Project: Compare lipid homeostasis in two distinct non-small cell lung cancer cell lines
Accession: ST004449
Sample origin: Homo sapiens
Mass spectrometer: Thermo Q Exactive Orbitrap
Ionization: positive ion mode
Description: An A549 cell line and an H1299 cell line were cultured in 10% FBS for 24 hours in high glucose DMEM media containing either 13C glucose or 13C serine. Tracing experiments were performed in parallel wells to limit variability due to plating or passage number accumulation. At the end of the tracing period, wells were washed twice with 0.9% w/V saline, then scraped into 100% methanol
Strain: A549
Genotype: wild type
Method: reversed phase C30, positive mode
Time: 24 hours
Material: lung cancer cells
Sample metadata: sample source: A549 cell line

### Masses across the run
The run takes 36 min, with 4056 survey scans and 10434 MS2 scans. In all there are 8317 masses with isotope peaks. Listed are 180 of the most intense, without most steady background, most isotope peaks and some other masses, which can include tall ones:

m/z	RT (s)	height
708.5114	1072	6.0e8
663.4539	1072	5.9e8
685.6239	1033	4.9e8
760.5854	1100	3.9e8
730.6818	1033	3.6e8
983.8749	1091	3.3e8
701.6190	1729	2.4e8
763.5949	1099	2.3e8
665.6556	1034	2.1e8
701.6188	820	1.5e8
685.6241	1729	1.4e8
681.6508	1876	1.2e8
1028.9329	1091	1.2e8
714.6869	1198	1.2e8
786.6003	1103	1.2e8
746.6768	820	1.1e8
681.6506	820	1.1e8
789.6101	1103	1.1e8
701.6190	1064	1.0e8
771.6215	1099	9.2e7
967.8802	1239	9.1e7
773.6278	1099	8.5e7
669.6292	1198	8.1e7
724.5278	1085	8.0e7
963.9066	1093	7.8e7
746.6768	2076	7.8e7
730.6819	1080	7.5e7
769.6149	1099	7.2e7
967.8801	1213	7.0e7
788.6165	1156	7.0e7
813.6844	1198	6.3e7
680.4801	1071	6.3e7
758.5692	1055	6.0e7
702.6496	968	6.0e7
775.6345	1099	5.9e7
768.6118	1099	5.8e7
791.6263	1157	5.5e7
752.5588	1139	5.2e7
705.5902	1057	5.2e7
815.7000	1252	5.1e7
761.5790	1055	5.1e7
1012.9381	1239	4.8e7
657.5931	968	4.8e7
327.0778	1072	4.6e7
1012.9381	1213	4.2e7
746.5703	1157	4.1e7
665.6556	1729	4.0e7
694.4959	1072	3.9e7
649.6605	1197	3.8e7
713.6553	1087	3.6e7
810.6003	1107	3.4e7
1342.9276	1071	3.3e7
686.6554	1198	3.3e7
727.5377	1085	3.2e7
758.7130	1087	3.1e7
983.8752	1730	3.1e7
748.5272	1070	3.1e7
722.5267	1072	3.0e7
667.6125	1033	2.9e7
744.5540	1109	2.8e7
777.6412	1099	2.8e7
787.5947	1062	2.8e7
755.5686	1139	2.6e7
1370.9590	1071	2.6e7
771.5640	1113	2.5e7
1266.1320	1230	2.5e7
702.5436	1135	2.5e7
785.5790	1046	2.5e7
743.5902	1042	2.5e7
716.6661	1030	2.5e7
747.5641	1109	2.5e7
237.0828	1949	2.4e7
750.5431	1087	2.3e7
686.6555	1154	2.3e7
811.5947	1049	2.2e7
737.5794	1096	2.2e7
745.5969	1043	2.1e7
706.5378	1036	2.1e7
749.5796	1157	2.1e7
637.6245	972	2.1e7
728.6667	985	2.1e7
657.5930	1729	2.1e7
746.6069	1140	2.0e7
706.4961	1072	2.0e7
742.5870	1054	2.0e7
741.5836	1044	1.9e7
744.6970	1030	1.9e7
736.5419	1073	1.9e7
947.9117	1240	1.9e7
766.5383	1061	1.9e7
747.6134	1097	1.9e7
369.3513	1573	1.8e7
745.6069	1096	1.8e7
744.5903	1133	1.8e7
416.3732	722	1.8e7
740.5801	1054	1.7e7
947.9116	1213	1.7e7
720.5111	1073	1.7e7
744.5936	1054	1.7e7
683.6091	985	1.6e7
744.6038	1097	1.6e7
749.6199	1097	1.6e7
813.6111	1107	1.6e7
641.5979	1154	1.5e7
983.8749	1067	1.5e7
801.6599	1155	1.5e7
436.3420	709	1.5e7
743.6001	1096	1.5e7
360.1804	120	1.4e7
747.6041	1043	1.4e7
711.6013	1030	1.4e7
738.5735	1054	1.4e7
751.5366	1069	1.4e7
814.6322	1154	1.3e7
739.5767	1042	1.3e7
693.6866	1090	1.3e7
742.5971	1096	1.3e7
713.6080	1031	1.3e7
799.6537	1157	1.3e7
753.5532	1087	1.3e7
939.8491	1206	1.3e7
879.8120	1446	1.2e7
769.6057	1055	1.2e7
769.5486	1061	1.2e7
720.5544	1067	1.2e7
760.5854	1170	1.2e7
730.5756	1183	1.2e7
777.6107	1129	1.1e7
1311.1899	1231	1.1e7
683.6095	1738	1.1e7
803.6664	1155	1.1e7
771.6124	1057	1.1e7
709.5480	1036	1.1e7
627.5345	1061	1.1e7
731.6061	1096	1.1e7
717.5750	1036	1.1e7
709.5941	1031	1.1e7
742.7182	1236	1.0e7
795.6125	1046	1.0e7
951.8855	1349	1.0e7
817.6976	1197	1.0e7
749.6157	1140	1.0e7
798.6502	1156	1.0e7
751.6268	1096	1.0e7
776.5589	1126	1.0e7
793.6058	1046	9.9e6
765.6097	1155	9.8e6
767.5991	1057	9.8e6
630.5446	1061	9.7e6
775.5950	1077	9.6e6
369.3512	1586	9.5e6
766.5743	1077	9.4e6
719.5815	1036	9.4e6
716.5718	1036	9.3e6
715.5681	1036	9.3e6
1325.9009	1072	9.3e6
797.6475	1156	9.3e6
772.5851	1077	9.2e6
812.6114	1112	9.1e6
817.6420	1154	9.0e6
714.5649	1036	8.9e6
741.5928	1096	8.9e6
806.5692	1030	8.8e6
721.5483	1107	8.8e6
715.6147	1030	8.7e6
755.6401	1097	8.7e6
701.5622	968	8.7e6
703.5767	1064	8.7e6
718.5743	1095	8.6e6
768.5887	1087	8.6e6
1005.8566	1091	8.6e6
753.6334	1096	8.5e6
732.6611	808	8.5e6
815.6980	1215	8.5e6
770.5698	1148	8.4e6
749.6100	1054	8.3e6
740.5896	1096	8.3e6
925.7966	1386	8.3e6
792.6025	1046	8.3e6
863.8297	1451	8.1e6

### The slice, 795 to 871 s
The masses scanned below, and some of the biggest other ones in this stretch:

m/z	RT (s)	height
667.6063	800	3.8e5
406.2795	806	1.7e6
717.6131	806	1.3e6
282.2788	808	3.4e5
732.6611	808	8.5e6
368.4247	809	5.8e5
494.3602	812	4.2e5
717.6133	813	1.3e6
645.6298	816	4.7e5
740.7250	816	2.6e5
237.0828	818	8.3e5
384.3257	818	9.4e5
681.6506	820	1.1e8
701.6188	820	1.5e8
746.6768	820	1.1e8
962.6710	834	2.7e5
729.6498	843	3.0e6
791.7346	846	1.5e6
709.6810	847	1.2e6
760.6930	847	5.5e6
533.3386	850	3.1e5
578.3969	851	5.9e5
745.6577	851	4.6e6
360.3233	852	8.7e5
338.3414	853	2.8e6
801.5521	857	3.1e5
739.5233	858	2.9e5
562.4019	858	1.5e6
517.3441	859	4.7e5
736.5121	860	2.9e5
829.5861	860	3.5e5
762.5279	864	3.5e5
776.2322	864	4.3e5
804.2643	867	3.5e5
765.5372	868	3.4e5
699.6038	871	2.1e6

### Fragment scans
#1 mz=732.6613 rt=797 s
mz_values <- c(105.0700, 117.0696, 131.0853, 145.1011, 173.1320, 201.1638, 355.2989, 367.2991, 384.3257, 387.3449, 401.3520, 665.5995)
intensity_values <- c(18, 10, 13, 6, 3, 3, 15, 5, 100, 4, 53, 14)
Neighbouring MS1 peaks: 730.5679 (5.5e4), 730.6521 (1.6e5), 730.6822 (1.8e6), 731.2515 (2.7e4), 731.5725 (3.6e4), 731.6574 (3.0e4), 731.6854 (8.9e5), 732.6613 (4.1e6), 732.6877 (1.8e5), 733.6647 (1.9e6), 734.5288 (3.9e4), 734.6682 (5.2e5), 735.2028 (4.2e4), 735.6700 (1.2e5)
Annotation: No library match. Ranked ion formulas (unconfirmed): C43H91NO5P+, score 0.24; C45H86N3O4+, score 0.10. Fragments with one fitting formula: 145.1011 C11H13+, 131.0853 C10H11+, 117.0696 C9H9+, 105.0700 C8H9+.

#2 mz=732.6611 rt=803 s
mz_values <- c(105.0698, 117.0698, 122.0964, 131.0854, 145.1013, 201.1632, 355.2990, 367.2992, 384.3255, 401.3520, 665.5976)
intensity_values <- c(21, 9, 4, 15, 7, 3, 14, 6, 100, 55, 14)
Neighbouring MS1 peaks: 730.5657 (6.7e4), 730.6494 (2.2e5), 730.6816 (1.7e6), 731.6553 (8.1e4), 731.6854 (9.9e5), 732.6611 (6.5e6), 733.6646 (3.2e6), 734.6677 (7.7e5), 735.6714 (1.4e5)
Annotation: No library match. Ranked ion formulas (unconfirmed): C43H91NO5P+, score 0.18. Fragments with one fitting formula: 145.1013 C11H13+, 131.0854 C10H11+, 117.0698 C9H9+, 105.0698 C8H9+.

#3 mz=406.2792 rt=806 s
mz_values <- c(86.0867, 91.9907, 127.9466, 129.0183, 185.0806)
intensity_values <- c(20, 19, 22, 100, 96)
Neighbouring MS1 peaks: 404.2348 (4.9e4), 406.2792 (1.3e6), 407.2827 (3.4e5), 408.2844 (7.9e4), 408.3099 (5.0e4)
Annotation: Ion C20H40NO7+, likely [M+NH4]+ of C20H36O7; structure open. A better scan would help confirm this.
Annotated peaks: 129.0183: C5H5O4+; 185.0806: C9H13O4+
Ranked candidates for C20H36O7 [M+NH4]+: 0.25 CCCCCCOC(=O)C(O)(CC(=O)OCCCC)CC(=O)OCCCC; 0.13 CCCCCCOC(=O)CC(O)(CC(=O)OCCCC)C(=O)OCCCC (in silico); 0.03 tributyl 2-ethoxypropane-1,2,3-tricarboxylate, CCCCOC(=O)CC(CC(=O)OCCCC)(OCC)C(=O)OCCCC; 0.59 not listed

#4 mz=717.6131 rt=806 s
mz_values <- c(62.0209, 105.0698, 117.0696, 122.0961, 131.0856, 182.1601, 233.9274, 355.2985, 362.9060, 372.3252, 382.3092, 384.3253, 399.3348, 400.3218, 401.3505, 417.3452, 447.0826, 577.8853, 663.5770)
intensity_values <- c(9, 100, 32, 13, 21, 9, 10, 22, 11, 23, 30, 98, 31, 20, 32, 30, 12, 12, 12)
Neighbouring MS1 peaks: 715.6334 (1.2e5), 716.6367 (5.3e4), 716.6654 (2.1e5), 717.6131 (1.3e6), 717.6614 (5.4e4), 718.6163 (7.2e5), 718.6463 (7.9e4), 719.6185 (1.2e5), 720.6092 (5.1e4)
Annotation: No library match. Ranked ion formulas (unconfirmed): C44H81N2O5+, score 0.33. Fragments with one fitting formula: 131.0856 C10H11+, 122.0961 C8H12N+, 117.0696 C9H9+, 105.0698 C8H9+.

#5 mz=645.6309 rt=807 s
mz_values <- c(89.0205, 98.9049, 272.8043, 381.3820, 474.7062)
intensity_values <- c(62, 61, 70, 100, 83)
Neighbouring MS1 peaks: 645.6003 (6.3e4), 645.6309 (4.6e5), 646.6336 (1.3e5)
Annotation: [M+H]+ of C42H80N2O2; a weak lead is N-[6-[[(Z)-octadec-9-enoyl]amino]hexyl]octadec-9-enamide, CCCCCCCCC=CCCCCCCCC(=O)NCCCCCCNC(=O)CCCCCCCC=CCCCCCCCC or something close to it. Some main peaks are unassigned, so the spectrum may be mixed.

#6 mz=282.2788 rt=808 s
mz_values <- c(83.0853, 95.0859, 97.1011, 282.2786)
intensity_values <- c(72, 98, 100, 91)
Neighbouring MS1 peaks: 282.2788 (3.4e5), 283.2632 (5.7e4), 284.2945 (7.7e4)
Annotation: Composition C18H36NO+; not identified further.
Annotated peaks: 83.0853: C6H11+ (loss of C12H25NO); 95.0859: C7H11+ (loss of C11H25NO); 97.1011: C7H13+ (loss of C11H23NO); 282.2786: precursor

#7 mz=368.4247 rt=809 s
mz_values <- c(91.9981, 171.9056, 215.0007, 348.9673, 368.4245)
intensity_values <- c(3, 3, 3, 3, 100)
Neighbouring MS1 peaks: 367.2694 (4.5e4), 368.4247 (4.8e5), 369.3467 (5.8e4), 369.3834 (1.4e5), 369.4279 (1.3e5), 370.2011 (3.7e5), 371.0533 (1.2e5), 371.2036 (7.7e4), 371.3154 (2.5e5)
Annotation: Tentative composition C25H54N+.

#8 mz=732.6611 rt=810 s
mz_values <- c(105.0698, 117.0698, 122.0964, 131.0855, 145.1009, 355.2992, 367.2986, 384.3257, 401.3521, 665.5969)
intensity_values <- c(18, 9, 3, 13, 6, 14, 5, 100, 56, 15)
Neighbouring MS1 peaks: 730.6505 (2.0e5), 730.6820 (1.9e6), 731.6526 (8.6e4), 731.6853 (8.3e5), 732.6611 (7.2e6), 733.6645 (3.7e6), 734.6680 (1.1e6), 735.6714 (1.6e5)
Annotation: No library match. Ranked ion formulas (unconfirmed): C45H86N3O4+, score 0.22. Fragments with one fitting formula: 145.1009 C11H13+, 131.0855 C10H11+, 117.0698 C9H9+, 105.0698 C8H9+.

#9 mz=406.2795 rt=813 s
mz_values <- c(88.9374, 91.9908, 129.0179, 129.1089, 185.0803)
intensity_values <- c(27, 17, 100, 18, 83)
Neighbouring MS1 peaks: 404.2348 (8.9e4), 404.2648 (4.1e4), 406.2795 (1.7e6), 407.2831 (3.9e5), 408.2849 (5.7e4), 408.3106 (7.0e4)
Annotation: Ion C20H40NO7+, likely [M+NH4]+ of C20H36O7; structure open. Class: Carboxylic acids and derivatives. A better scan would help confirm this.
Annotated peaks: 129.0179: C5H5O4+; 185.0803: C9H13O4+
Ranked candidates for C20H36O7 [M+NH4]+: 0.25 CCCCCCOC(=O)C(O)(CC(=O)OCCCC)CC(=O)OCCCC; 0.13 CCCCCCOC(=O)CC(O)(CC(=O)OCCCC)C(=O)OCCCC (in silico); 0.03 tributyl 2-ethoxypropane-1,2,3-tricarboxylate, CCCCOC(=O)CC(CC(=O)OCCCC)(OCC)C(=O)OCCCC; 0.59 not listed

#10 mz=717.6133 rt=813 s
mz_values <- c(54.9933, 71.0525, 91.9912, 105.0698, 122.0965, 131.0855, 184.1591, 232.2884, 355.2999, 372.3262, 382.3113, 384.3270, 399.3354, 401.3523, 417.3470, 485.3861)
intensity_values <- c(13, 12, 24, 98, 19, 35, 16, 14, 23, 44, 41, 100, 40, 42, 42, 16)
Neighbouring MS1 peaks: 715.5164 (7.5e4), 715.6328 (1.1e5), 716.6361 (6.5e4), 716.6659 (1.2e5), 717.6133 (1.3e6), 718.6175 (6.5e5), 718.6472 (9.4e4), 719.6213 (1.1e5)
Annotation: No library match. Ranked ion formulas (unconfirmed): C44H81N2O5+, score 0.43. Fragments with one fitting formula: 131.0855 C10H11+, 122.0965 C8H12N+, 105.0698 C8H9+.

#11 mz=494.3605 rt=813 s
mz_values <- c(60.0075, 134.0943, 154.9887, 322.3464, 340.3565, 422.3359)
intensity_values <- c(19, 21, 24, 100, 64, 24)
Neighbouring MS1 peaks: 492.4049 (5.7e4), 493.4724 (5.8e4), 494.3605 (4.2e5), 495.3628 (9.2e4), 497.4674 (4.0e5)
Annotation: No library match. Ranked ion formulas (unconfirmed): C25H53NO6P+, score 0.73. If right, neutral C25H52NO6P, [M+H]+. If C25H53NO6P+: assigned ions: 340.3565 C22H46NO+, 322.3464 C22H44N+, 154.9887 C6H4O3P+, 60.0075 CH2NO2+.

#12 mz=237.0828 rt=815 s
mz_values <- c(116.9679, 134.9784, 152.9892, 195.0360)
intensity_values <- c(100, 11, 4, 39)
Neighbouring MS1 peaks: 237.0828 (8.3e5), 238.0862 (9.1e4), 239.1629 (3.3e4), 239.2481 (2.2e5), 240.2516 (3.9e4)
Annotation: Reads as inorganic or metal-containing ion.

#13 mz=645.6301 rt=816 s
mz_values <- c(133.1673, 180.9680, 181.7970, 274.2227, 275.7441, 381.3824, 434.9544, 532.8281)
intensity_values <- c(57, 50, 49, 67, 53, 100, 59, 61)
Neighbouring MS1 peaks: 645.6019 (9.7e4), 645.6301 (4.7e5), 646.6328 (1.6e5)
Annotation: [M+H]+ of C42H80N2O2; a weak lead is N-[6-[[(Z)-octadec-9-enoyl]amino]hexyl]octadec-9-enamide, CCCCCCCCC=CCCCCCCCC(=O)NCCCCCCNC(=O)CCCCCCCC=CCCCCCCCC or something close to it. Some main peaks are unassigned, so the spectrum may be mixed.

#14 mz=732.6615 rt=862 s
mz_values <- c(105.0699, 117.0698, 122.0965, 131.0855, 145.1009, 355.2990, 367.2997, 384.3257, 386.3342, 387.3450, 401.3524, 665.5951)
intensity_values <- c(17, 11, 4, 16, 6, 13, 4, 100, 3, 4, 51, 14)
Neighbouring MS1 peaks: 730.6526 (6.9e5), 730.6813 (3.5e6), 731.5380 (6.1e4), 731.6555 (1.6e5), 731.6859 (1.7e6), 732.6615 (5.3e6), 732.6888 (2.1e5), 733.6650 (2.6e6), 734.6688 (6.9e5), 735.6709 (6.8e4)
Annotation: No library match. Formula: undetermined. Fragments with one fitting formula: 145.1009 C11H13+, 131.0855 C10H11+, 117.0698 C9H9+, 105.0699 C8H9+.

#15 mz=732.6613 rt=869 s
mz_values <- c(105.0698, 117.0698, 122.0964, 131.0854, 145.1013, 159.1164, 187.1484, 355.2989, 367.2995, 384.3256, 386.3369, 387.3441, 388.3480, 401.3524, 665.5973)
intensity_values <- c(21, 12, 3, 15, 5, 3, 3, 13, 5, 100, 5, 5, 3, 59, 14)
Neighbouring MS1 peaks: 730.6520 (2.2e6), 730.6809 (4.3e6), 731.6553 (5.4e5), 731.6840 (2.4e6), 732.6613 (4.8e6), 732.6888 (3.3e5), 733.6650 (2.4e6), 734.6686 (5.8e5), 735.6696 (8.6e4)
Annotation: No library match. Ranked ion formulas (unconfirmed): C45H86N3O4+, score 0.12. Fragments with one fitting formula: 131.0854 C10H11+, 117.0698 C9H9+, 105.0698 C8H9+.

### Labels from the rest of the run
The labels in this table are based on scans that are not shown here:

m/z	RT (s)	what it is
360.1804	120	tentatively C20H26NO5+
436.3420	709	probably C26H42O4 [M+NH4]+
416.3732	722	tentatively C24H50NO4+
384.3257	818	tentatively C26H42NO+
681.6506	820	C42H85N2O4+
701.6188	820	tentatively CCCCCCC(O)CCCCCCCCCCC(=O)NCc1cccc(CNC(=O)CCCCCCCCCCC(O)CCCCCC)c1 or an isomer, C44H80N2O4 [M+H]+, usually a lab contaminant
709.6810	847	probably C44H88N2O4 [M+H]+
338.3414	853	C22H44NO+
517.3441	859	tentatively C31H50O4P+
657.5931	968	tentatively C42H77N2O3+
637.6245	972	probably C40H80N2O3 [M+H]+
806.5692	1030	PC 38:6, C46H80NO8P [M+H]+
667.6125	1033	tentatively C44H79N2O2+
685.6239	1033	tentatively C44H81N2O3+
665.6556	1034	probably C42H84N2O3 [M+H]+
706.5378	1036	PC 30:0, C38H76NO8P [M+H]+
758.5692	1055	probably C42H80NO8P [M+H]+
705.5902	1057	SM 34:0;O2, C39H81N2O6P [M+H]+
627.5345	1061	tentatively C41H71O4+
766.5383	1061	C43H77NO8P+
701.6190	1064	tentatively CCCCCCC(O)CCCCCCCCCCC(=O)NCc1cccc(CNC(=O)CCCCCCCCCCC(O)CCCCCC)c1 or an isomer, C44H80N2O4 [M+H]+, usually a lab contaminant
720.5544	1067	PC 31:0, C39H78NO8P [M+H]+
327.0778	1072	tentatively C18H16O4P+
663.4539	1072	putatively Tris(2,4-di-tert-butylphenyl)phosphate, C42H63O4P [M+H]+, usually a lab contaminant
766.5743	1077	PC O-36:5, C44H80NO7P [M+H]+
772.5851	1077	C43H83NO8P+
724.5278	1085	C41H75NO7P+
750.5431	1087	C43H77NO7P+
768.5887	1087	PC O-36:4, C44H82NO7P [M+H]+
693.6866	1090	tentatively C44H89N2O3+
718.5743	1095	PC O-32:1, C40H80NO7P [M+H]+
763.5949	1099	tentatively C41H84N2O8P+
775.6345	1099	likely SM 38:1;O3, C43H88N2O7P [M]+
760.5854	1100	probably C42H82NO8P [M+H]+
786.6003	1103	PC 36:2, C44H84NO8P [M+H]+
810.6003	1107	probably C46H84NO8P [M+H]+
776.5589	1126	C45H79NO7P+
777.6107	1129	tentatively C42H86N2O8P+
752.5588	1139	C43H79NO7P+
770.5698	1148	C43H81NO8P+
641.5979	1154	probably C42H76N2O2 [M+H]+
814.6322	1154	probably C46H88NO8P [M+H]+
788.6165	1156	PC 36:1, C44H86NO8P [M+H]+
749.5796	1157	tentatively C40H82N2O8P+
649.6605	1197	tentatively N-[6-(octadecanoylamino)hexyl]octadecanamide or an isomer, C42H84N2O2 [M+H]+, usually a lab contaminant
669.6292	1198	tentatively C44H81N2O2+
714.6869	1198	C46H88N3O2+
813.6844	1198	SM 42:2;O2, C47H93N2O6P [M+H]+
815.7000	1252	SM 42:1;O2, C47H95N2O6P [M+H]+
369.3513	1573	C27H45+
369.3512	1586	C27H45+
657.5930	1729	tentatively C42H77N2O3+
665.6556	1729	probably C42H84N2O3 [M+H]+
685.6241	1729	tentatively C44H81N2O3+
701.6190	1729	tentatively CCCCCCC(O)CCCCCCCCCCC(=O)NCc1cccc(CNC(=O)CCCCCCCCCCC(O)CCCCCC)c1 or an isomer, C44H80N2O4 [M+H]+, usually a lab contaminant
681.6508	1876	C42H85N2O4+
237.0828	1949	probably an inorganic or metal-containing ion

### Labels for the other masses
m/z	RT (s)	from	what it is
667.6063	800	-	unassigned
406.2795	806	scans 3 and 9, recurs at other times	probably C20H36O7 [M+NH4]+ (perhaps background, or a peak's tail)
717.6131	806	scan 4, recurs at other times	unassigned (perhaps background, or a peak's tail)
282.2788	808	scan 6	C18H36NO+
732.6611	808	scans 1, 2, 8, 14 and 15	unassigned
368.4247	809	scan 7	tentatively C25H54N+
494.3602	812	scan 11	unassigned
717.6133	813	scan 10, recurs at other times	unassigned (perhaps background, or a peak's tail)
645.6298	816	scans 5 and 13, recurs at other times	tentatively N-[6-[[(Z)-octadec-9-enoyl]amino]hexyl]octadec-9-enamide or an isomer, C42H80N2O2 [M+H]+ (the spectrum may be mixed), usually a lab contaminant (perhaps background, or a peak's tail)
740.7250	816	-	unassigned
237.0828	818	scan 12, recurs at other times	probably an inorganic or metal-containing ion (perhaps background, or a peak's tail)
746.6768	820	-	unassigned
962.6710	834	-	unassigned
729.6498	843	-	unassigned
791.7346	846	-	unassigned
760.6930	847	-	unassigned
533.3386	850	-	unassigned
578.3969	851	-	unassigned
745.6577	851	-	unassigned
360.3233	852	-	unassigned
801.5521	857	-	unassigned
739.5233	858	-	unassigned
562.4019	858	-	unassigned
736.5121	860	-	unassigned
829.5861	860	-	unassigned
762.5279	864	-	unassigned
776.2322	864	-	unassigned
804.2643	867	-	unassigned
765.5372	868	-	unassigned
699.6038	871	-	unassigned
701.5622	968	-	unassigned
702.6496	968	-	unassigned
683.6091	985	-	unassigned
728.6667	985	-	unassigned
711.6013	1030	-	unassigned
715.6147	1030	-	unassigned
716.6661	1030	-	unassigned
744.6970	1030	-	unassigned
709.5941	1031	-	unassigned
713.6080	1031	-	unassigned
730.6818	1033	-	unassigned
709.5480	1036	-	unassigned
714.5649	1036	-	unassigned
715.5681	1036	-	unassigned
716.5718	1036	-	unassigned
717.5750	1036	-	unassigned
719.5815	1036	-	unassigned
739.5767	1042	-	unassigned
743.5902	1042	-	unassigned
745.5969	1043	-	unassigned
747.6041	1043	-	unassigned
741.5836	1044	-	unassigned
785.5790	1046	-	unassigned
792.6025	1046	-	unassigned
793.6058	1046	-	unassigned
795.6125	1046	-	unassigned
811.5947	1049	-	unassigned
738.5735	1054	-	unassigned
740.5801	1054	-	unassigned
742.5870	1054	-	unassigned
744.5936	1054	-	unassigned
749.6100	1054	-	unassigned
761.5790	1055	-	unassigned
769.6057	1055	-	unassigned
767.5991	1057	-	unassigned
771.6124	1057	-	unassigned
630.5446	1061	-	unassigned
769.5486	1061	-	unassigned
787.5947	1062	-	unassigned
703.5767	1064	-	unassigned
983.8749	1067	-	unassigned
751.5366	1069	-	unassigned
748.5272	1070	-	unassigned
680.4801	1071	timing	probably [M+NH4]+ of the molecule that gives 663.4539 (putatively Tris(2,4-di-tert-butylphenyl)phosphate), usually a lab contaminant
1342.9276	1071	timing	probably [2M+NH4]+ of the molecule that gives 663.4539 (putatively Tris(2,4-di-tert-butylphenyl)phosphate), usually a lab contaminant
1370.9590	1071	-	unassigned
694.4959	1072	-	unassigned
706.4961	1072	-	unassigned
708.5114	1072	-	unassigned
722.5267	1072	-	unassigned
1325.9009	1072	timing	probably [2M+H]+ of the molecule that gives 663.4539 (putatively Tris(2,4-di-tert-butylphenyl)phosphate), usually a lab contaminant
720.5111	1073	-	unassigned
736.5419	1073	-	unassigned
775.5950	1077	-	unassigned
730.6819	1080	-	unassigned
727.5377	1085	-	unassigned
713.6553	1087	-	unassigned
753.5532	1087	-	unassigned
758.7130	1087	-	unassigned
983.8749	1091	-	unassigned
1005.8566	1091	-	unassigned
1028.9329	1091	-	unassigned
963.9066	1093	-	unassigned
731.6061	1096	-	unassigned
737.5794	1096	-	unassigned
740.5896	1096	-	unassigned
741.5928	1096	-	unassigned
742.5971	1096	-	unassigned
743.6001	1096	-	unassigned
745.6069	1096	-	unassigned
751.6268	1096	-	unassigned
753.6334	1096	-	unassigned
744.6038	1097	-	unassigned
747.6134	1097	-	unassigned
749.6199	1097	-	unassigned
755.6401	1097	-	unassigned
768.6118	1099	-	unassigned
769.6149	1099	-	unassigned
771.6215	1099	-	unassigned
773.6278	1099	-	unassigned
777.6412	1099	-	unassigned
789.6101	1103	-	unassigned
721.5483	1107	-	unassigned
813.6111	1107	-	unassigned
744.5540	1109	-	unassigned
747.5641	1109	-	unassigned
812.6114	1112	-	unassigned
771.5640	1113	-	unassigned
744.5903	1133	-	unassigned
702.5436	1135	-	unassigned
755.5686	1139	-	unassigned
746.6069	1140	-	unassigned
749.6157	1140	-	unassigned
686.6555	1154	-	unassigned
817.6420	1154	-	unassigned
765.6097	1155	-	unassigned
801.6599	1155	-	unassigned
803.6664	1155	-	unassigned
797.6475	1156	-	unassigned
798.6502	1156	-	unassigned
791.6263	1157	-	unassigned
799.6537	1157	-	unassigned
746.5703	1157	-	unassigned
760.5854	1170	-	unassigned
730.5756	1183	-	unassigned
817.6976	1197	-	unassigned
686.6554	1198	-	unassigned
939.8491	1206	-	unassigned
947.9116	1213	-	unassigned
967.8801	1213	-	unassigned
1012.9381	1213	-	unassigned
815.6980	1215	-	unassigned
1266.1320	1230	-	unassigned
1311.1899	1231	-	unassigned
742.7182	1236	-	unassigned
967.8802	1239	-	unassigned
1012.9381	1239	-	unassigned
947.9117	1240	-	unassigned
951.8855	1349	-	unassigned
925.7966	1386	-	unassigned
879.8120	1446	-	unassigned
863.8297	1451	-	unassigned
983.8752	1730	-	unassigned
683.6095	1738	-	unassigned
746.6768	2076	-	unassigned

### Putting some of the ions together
- At 1072 s, 4 masses probably come from one molecule, putatively Tris(2,4-di-tert-butylphenyl)phosphate (C42H63O4P), usually a lab contaminant: 663.4539 [M+H]+, 680.4801 [M+NH4]+, 1325.9009 [2M+H]+ and 1342.9276 [2M+NH4]+.